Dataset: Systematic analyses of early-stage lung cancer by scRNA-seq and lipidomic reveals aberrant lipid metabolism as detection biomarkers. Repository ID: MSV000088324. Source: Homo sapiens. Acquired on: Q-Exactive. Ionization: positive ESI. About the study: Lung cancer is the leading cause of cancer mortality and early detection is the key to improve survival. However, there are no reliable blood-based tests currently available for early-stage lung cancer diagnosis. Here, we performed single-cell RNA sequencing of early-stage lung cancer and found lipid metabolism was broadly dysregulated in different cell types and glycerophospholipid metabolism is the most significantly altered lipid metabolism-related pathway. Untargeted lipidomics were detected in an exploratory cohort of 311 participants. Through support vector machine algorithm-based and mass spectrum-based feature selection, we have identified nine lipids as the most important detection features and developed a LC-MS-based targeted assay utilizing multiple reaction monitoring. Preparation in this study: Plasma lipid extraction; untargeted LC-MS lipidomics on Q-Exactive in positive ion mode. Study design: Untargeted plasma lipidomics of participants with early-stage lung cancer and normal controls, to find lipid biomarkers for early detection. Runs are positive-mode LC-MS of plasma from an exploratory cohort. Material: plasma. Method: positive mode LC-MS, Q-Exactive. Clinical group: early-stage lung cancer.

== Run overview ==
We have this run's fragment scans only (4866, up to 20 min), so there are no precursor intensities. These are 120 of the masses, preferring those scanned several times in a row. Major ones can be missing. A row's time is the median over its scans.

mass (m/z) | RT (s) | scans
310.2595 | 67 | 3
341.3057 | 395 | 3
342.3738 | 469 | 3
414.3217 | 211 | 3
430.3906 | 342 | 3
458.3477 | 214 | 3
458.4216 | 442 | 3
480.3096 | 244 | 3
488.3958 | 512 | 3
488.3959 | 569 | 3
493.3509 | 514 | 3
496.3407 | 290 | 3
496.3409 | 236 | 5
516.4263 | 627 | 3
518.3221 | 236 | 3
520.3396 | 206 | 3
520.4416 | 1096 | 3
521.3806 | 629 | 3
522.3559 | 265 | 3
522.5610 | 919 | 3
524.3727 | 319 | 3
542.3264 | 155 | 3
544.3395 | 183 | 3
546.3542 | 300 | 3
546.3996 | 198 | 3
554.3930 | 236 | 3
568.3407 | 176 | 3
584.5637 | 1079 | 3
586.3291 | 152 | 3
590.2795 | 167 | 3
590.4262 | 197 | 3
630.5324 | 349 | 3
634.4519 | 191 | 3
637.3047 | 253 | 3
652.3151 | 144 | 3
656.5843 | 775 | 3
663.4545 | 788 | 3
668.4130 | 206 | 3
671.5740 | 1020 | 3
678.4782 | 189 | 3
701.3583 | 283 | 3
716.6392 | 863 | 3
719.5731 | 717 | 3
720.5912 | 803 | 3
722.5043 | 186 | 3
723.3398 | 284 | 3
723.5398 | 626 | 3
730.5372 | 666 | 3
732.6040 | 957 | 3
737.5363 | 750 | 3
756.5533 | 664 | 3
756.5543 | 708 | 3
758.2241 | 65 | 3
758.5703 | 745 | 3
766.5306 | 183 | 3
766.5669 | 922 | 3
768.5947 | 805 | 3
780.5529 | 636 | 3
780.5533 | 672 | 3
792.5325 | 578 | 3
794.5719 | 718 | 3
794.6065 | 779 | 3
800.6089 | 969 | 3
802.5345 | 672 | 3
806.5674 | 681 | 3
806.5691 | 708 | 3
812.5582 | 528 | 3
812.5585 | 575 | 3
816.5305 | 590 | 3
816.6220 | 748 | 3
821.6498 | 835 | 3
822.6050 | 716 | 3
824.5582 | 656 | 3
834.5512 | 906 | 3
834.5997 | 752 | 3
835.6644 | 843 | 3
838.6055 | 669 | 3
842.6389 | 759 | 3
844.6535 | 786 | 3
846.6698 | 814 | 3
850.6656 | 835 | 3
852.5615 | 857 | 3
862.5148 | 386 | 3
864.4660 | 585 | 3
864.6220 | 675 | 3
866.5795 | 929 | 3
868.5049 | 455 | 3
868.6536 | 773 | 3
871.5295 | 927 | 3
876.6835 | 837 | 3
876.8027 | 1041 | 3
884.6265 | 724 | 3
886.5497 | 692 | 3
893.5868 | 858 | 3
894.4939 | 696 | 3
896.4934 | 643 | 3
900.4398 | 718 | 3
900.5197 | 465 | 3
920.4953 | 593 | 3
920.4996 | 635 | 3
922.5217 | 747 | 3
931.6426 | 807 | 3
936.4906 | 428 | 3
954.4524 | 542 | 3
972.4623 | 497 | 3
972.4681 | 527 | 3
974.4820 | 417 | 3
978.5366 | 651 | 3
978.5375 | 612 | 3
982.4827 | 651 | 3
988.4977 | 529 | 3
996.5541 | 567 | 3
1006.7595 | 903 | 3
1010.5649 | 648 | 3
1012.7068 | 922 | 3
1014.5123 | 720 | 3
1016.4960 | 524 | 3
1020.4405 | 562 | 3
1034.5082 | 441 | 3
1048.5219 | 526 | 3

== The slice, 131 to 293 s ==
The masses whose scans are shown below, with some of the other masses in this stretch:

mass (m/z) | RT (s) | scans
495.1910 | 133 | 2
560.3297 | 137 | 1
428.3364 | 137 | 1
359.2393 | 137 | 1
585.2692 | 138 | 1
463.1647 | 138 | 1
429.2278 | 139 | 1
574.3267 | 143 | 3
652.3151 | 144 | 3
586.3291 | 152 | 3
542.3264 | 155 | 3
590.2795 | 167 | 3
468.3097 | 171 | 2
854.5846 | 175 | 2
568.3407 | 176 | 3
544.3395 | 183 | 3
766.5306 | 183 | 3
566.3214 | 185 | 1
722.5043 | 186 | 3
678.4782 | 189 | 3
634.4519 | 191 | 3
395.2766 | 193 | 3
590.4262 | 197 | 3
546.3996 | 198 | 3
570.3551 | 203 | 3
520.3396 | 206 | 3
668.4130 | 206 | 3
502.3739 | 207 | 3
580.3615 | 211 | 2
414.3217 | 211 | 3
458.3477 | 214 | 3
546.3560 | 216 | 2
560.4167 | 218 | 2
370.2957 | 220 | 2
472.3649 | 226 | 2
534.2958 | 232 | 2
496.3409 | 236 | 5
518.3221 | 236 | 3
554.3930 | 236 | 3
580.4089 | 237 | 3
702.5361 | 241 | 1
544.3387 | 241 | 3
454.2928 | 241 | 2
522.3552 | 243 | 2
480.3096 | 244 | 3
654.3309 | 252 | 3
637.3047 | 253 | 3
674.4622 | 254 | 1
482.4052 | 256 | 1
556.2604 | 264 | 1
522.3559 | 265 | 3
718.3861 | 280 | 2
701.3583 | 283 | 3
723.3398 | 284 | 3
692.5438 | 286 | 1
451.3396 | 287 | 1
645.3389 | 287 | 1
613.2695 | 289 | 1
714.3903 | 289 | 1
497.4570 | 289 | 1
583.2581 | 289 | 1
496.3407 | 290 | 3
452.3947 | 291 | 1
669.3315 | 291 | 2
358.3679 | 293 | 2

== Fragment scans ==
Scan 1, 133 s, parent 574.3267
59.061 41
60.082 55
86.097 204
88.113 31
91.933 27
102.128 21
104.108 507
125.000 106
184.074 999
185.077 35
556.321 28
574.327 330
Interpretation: Ion formula probably C26H54ClNO8P+. A better scan would help confirm this.
Chance of each structure for C26H54ClNO8P [M]+:
  CCCCCCCCC(O)C(Cl)CCCCCCCC(=O)OC(CO)CO[P+]([O-])(O)OCC[N+](C)(C)C, p=12%
  something else, p=88%
Peak assignments:
  60.082 = C3H10N+
  86.097 = C5H12N+
  104.108 = C5H14NO+
  574.327 = precursor

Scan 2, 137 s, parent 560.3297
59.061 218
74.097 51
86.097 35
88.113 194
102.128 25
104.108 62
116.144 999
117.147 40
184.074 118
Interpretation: Small ions: 116.144 C7H18N+, 104.108 C5H14NO+, 88.113 C5H14N+, 74.097 C4H12N+, 59.061 C2H7N2+. Formula: undetermined. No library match.

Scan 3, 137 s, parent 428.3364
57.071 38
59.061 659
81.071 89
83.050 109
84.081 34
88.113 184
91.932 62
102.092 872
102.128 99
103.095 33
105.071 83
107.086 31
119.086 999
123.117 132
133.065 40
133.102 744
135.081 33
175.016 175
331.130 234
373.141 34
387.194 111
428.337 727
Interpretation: [M+Na]+ of C22H47NO5; a weak lead is CCCCCCCCCCCCN(CCOCCO)CCOCCOCCO or something close to it. Another ion of the same compound would help confirm this.
Peak assignments:
  81.071 = C6H9+
  83.050 = C5H7O+
  88.113 = C5H14N+
  102.092 = C5H12NO+
  102.128 = C6H16N+
  105.071 = C8H9+
  119.086 = C9H11+
  123.117 = C9H15+
  133.065 = C9H9O+
  133.102 = C10H13+
  428.337 = precursor

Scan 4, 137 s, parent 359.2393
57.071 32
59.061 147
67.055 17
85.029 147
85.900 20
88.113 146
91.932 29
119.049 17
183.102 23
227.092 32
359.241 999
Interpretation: Ion formula C17H36NaO6+; adduct and structure open. Another ion of the same compound would help confirm this.

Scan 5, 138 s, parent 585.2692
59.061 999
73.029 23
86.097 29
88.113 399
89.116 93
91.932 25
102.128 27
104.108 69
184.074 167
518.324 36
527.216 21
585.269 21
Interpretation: Small ions: 104.108 C5H14NO+, 88.113 C5H14N+, 59.061 C2H7N2+. Formula: undetermined. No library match.

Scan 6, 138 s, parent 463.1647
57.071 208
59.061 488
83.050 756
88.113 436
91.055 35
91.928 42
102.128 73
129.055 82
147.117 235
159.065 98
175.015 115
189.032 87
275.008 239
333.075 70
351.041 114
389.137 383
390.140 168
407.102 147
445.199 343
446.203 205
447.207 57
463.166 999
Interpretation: Ion formula probably C20H33O8P2+. A better scan would help confirm this.
Chance of each structure for C20H32O8P2 [M+H]+:
  COP1(=O)OCC2(CO1)COP(=O)(Oc1ccc(C(C)(C)C)cc1C(C)(C)C)OC2 (in silico), p=10%
  something else, p=90%
Peak assignments:
  57.071 = C4H9+
  83.050 = C5H7O+
  91.055 = C7H7+
  129.055 = C6H9O3+
  147.117 = C11H15+
  159.065 = C7H11O4+
  175.015 = C6H8O4P+
  189.032 = C7H10O4P+
  275.008 = C6H13O8P2+ loss of C14H20
  351.041 = C12H17O8P2+ loss of C8H16
  407.102 = C16H25O8P2+ loss of C4H8
  463.166 = precursor

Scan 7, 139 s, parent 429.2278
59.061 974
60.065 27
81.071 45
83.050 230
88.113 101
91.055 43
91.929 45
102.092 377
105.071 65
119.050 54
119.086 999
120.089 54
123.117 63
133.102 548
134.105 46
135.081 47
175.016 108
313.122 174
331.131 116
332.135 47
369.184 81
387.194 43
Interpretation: Likely formula C25H32O6 ([M+H]+, ion C25H33O6+). A better scan would help confirm this.
Peak assignments:
  81.071 = C6H9+
  83.050 = C5H7O+
  91.055 = C7H7+
  105.071 = C8H9+
  119.050 = C8H7O+
  119.086 = C9H11+
  123.117 = C9H15+
  133.102 = C10H13+
  135.081 = C9H11O+
  313.122 = C22H17O2+

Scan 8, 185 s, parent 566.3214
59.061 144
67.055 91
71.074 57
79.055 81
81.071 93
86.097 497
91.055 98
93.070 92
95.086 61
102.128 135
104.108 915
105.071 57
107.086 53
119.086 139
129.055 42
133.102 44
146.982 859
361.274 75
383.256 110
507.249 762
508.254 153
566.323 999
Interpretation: Ion formula C28H50NNaO7P+; adduct and structure open.
Peak assignments:
  67.055 = C5H7+
  79.055 = C6H7+
  81.071 = C6H9+
  86.097 = C5H12N+
  91.055 = C7H7+
  93.070 = C7H9+
  95.086 = C7H11+
  102.128 = C6H16N+
  104.108 = C5H14NO+
  105.071 = C8H9+
  107.086 = C8H11+
  119.086 = C9H11+
  129.055 = C6H9O3+
  133.102 = C10H13+
  146.982 = C2H5NaO4P+
  507.249 = C25H41NaO7P+ loss of C3H9N
  566.323 = precursor

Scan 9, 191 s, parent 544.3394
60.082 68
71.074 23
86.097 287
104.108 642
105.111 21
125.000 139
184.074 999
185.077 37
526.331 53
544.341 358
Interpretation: Fragments are those of a lysophosphatidylcholine. Mass fits LPC 20:4, C28H50NO7P, as [M+H]+. The chain is known only by its carbons and double bonds.
Peak assignments:
  60.082 = C3H10N+
  86.097 = C5H12N+
  104.108 = C5H14NO+
  125.000 = C2H6O4P+
  526.331 = C28H49NO6P+ loss of H2O
  544.341 = precursor

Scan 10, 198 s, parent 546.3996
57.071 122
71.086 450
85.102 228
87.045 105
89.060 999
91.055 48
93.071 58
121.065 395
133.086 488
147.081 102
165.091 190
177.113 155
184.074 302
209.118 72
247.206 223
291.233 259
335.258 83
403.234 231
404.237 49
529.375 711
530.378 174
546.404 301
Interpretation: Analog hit: Nonoxynol-9 | CCCCCCCCCc1ccc(OCCOCCOCCOCCOCCOCCOCCOCCOCCO)cc1 | [M+NH4]+ | delta -88.0524 | -C4H8O2. Likely C29H52O8, observed as [M+NH4]+. The formula is firmer than the structure.
Peak assignments:
  57.071 = C4H9+
  71.086 = C5H11+
  85.102 = C6H13+
  87.045 = C4H7O2+
  91.055 = C7H7+
  93.071 = C7H9+
  121.065 = C8H9O+
  147.081 = C10H11O+
  165.091 = C10H13O2+
  209.118 = C12H17O3+
  247.206 = C17H27O+
  291.233 = C19H31O2+
  403.234 = C20H35O8+ loss of C9H21N
  529.375 = C29H53O8+ loss of NH3
  546.404 = precursor

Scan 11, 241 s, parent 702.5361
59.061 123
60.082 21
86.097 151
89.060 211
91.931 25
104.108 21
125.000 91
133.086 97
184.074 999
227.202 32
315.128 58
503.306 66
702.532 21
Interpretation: Ion formula probably C39H77NO7P+.
Peak assignments:
  86.097 = C5H12N+
  125.000 = C2H6O4P+

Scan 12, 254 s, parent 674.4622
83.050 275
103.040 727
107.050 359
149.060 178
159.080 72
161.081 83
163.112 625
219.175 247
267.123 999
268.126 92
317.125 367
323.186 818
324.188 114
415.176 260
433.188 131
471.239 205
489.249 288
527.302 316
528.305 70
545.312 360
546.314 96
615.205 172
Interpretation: Likely formula C39H60O8 ([M+NH4]+, ion C39H64NO8+).
Chance of each structure for C39H60O8 [M+NH4]+:
  CC(C)(C)c1cc(CCC(=O)OCC(CO)(CO)COC(=O)CCc2cc(C(C)(C)C)c(O)c(C(C)(C)C)c2)cc(C(C)(C)C)c1O, p=48%
  something else, p=52%
Peak assignments:
  83.050 = C5H7O+
  103.040 = C4H7O3+
  107.050 = C7H7O+
  149.060 = C9H9O2+
  159.080 = C11H11O+
  161.081 = C7H13O4+
  163.112 = C11H15O+
  219.175 = C15H23O+
  267.123 = C14H19O5+
  317.125 = C14H21O8+
  323.186 = C18H27O5+
  433.188 = C23H29O8+
  489.249 = C27H37O8+ loss of C12H27N
  545.312 = C31H45O8+ loss of C8H19N

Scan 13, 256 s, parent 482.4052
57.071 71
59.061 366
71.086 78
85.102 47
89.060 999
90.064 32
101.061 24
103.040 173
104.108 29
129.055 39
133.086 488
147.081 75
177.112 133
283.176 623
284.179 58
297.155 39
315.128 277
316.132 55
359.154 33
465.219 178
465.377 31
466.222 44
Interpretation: Likely formula C25H52O7 ([M+NH4]+, ion C25H56NO7+).
Chance of each structure for C25H52O7 [M+NH4]+:
  CCCCCCCCCCCCCOCCOCCOCCOCCOCCOCCO, p=50%
  something else, p=50%
Peak assignments:
  57.071 = C4H9+
  71.086 = C5H11+
  85.102 = C6H13+
  103.040 = C4H7O3+
  147.081 = C10H11O+
  283.176 = C12H27O7+ loss of C13H29N

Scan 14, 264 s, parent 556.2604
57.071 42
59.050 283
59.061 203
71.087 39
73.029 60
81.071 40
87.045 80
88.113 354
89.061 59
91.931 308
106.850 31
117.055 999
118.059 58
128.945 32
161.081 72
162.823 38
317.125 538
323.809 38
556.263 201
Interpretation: Ion formula C23H42NO14+; adduct and structure open. Likely class: Carboxylic acids and derivatives.
Peak assignments:
  57.071 = C4H9+
  59.050 = C3H7O+
  73.029 = C3H5O2+
  81.071 = C6H9+
  87.045 = C4H7O2+
  89.061 = C4H9O2+
  117.055 = C5H9O3+
  161.081 = C7H13O4+
  317.125 = C14H21O8+
  556.263 = precursor

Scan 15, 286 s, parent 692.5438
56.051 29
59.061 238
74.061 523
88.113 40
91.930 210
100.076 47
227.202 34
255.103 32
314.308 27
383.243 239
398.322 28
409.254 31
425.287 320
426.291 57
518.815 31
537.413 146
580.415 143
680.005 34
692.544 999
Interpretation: Small ions: 88.113 C5H14N+, 74.061 C3H8NO+, 59.061 C2H7N2+, 56.051 C3H6N+. Formula: undetermined. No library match.

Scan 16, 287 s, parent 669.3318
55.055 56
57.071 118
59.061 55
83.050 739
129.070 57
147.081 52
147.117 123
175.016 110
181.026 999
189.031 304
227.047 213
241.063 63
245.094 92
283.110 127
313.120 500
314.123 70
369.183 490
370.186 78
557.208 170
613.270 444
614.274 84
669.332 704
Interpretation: Likely formula C34H54O9P2 ([M+H]+, ion C34H55O9P2+).
Chance of each structure for C34H54O9P2 [M+H]+:
  COP(=O)(OCC1(CO)COP(=O)(Oc2ccc(C(C)(C)C)cc2C(C)(C)C)OC1)Oc1ccc(C(C)(C)C)cc1C(C)(C)C (in silico), p=19%
  something else, p=81%
Peak assignments:
  55.055 = C4H7+
  57.071 = C4H9+
  83.050 = C5H7O+
  129.070 = C10H9+
  147.081 = C10H11O+
  147.117 = C11H15+
  175.016 = C6H8O4P+
  181.026 = C5H10O5P+
  189.031 = C7H10O4P+
  227.047 = C10H12O4P+
  241.063 = C11H14O4P+
  245.094 = C11H18O4P+
  283.110 = C14H20O4P+
  313.120 = C15H22O5P+
  369.183 = C19H30O5P+
  557.208 = C26H39O9P2+ loss of C8H16
  613.270 = C30H47O9P2+ loss of C4H8
  669.332 = precursor

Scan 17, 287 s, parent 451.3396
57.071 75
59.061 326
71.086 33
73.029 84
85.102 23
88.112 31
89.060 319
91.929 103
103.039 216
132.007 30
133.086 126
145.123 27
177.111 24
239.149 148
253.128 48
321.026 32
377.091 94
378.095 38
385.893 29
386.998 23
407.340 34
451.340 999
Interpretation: Small ions: 103.039 C4H7O3+, 89.060 C4H9O2+, 88.112 C5H14N+, 85.102 C6H13+, 73.029 C3H5O2+, 71.086 C5H11+, 59.061 C2H7N2+, 57.071 C4H9+. Possible markers: 89.060 (polyethylene glycol unit). Ranked ion formulas (unconfirmed): C22H47N2O7+, score 0.09. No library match.

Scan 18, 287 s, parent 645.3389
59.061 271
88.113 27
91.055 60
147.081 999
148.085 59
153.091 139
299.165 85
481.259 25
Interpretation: Small ions: 91.055 C7H7+, 59.061 C2H7N2+. Formula: undetermined. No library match.

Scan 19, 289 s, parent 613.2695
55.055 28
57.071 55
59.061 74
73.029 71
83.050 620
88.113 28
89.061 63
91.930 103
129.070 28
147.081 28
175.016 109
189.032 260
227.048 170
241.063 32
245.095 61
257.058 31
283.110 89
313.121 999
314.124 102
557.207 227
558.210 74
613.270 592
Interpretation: Precursor loses C4H8 to 557.207. Small ions: 89.061 C4H9O2+, 73.029 C3H5O2+, 59.061 C2H7N2+, 57.071 C4H9+. Formula: undetermined. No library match.

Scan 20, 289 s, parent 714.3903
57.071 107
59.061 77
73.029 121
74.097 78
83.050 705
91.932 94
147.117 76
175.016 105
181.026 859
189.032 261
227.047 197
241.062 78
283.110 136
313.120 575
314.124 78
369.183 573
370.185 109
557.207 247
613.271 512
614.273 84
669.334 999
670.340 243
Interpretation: Precursor loses C2H7N to 669.334. Small ions: 74.097 C4H12N+, 73.029 C3H5O2+, 59.061 C2H7N2+, 57.071 C4H9+. Formula: undetermined. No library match.

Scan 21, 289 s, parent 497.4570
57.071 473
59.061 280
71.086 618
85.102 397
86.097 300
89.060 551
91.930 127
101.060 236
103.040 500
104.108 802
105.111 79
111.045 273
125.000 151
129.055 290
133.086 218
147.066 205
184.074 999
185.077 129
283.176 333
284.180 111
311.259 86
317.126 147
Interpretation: Small ions: 104.108 C5H14NO+, 103.040 C4H7O3+, 89.060 C4H9O2+, 86.097 C5H12N+, 85.102 C6H13+, 71.086 C5H11+, 59.061 C2H7N2+, 57.071 C4H9+. Possible markers: 104.108 (choline), 89.060 (polyethylene glycol unit). Formula: undetermined. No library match.

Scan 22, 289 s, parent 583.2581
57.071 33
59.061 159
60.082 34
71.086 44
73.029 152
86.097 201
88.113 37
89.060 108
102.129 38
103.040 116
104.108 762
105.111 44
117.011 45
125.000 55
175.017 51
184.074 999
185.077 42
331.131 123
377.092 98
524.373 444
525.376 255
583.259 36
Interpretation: Small ions: 104.108 C5H14NO+, 103.040 C4H7O3+, 89.060 C4H9O2+, 86.097 C5H12N+, 73.029 C3H5O2+, 59.061 C2H7N2+. Possible markers: 104.108 (choline). Formula: undetermined. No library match.

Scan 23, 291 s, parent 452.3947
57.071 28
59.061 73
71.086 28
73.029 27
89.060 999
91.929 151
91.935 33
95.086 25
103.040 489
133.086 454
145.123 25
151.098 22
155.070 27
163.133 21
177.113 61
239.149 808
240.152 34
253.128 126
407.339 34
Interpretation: [M+NH4]+ of C24H50O6; probably CCCCCCCCCCCCCCOCCOCCOCCOCCOCCO or a near isomer. Likely class: Organooxygen compounds.
Peak assignments:
  103.040 = C4H7O3+
  239.149 = C10H23O6+

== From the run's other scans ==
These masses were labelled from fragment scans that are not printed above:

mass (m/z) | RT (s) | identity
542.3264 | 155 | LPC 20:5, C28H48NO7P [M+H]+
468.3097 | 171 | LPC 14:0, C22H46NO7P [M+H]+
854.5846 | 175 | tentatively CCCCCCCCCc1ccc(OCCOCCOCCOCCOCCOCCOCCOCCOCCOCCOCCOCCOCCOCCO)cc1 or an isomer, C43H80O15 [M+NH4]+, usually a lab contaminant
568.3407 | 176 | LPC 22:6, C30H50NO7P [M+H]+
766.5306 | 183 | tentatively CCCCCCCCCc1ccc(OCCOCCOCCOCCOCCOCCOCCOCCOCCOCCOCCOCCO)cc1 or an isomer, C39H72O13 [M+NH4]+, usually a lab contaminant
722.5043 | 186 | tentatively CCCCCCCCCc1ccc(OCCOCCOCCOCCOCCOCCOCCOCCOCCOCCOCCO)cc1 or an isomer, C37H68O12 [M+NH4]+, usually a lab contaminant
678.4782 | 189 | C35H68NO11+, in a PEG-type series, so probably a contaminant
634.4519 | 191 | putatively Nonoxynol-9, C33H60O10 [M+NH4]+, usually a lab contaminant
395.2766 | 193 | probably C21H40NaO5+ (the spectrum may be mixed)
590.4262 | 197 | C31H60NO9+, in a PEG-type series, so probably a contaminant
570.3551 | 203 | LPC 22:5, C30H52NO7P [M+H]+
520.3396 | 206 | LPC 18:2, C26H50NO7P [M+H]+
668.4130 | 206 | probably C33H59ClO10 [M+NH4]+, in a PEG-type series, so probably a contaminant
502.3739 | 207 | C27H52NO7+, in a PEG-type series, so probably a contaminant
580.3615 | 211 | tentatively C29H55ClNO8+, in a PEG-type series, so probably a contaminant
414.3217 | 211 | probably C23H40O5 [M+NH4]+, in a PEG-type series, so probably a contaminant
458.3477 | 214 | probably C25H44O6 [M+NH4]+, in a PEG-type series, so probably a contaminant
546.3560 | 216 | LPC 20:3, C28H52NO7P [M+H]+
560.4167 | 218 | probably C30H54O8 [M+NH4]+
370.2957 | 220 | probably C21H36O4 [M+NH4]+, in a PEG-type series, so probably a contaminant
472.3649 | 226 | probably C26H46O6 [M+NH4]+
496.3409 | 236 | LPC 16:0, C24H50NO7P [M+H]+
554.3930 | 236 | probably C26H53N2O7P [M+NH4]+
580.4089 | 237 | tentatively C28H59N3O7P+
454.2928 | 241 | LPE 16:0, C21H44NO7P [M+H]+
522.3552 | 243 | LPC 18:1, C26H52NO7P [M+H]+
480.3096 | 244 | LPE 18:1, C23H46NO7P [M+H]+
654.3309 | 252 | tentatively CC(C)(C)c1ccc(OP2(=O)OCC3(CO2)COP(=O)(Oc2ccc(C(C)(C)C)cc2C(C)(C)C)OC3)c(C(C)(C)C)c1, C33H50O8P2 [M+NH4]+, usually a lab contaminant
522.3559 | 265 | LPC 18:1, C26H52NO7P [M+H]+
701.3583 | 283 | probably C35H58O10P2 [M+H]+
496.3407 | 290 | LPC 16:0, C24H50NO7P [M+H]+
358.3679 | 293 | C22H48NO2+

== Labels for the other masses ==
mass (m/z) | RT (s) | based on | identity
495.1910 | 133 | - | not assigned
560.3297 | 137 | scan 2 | not assigned
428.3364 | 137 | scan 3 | tentatively CCCCCCCCCCCCN(CCOCCO)CCOCCOCCO or an isomer, C22H47NO5 [M+Na]+, usually a lab contaminant
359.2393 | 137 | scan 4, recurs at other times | probably C17H36NaO6+ (perhaps background, or a peak's tail)
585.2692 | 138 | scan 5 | not assigned
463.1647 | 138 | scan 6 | tentatively C20H33O8P2+
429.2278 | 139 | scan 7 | probably C25H32O6 [M+H]+
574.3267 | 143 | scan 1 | tentatively C26H54ClNO8P+
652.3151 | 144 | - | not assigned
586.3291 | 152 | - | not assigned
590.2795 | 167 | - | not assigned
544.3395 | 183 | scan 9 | LPC 20:4, C28H50NO7P [M+H]+
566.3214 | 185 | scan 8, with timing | probably [M+Na]+ of the molecule that gives 544.3395 (LPC 20:4)
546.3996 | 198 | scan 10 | probably C29H52O8 [M+NH4]+, in a PEG-type series, so probably a contaminant
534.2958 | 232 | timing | probably [M+K]+ of the molecule that gives 496.3409 (LPC 16:0)
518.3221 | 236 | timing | probably [M+Na]+ of the molecule that gives 496.3409 (LPC 16:0)
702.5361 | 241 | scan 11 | tentatively C39H77NO7P+
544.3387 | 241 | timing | probably [M+Na]+ of the molecule that gives 522.3552 (LPC 18:1)
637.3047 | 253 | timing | probably [M+H]+ of the molecule that gives 654.3309 (C33H50O8P2), usually a lab contaminant
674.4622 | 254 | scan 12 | probably C39H60O8 [M+NH4]+
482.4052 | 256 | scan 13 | probably C25H52O7 [M+NH4]+
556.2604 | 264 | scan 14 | C23H42NO14+
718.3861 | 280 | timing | probably [M+NH4]+ of the molecule that gives 701.3583 (C35H58O10P2)
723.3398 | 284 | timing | probably [M+Na]+ of the molecule that gives 701.3583 (C35H58O10P2)
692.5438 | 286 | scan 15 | not assigned
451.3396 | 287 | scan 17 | not assigned
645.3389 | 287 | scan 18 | not assigned
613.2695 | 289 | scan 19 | not assigned
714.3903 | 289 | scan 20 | not assigned
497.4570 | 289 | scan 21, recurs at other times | not assigned (perhaps background, or a peak's tail)
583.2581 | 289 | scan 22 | not assigned
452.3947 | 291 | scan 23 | likely CCCCCCCCCCCCCCOCCOCCOCCOCCOCCO or an isomer, C24H50O6 [M+NH4]+, usually a lab contaminant
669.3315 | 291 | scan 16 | probably C34H54O9P2 [M+H]+

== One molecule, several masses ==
- At 183 s, 2 masses probably come from one molecule, LPC 20:4 (C28H50NO7P): 544.3395 [M+H]+ and 566.3214 [M+Na]+.
- At 236 s, 3 masses probably come from one molecule, LPC 16:0 (C24H50NO7P): 496.3409 [M+H]+, 518.3221 [M+Na]+ and 534.2958 [M+K]+.
- At 243 s, 2 masses probably come from one molecule, LPC 18:1 (C26H52NO7P): 522.3552 [M+H]+ and 544.3387 [M+Na]+.
- At 252 s, 2 masses probably come from one molecule, tentatively CC(C)(C)c1ccc(OP2(=O)OCC3(CO2)COP(=O)(Oc2ccc(C(C)(C)C)cc2C(C)(C)C)OC3)c(C(C)(C)C)c1 (C33H50O8P2), usually a lab contaminant: 654.3309 [M+NH4]+ and 637.3047 [M+H]+.
- At 283 s, 3 masses probably come from one molecule, C35H58O10P2: 701.3583 [M+H]+, 723.3398 [M+Na]+ and 718.3861 [M+NH4]+.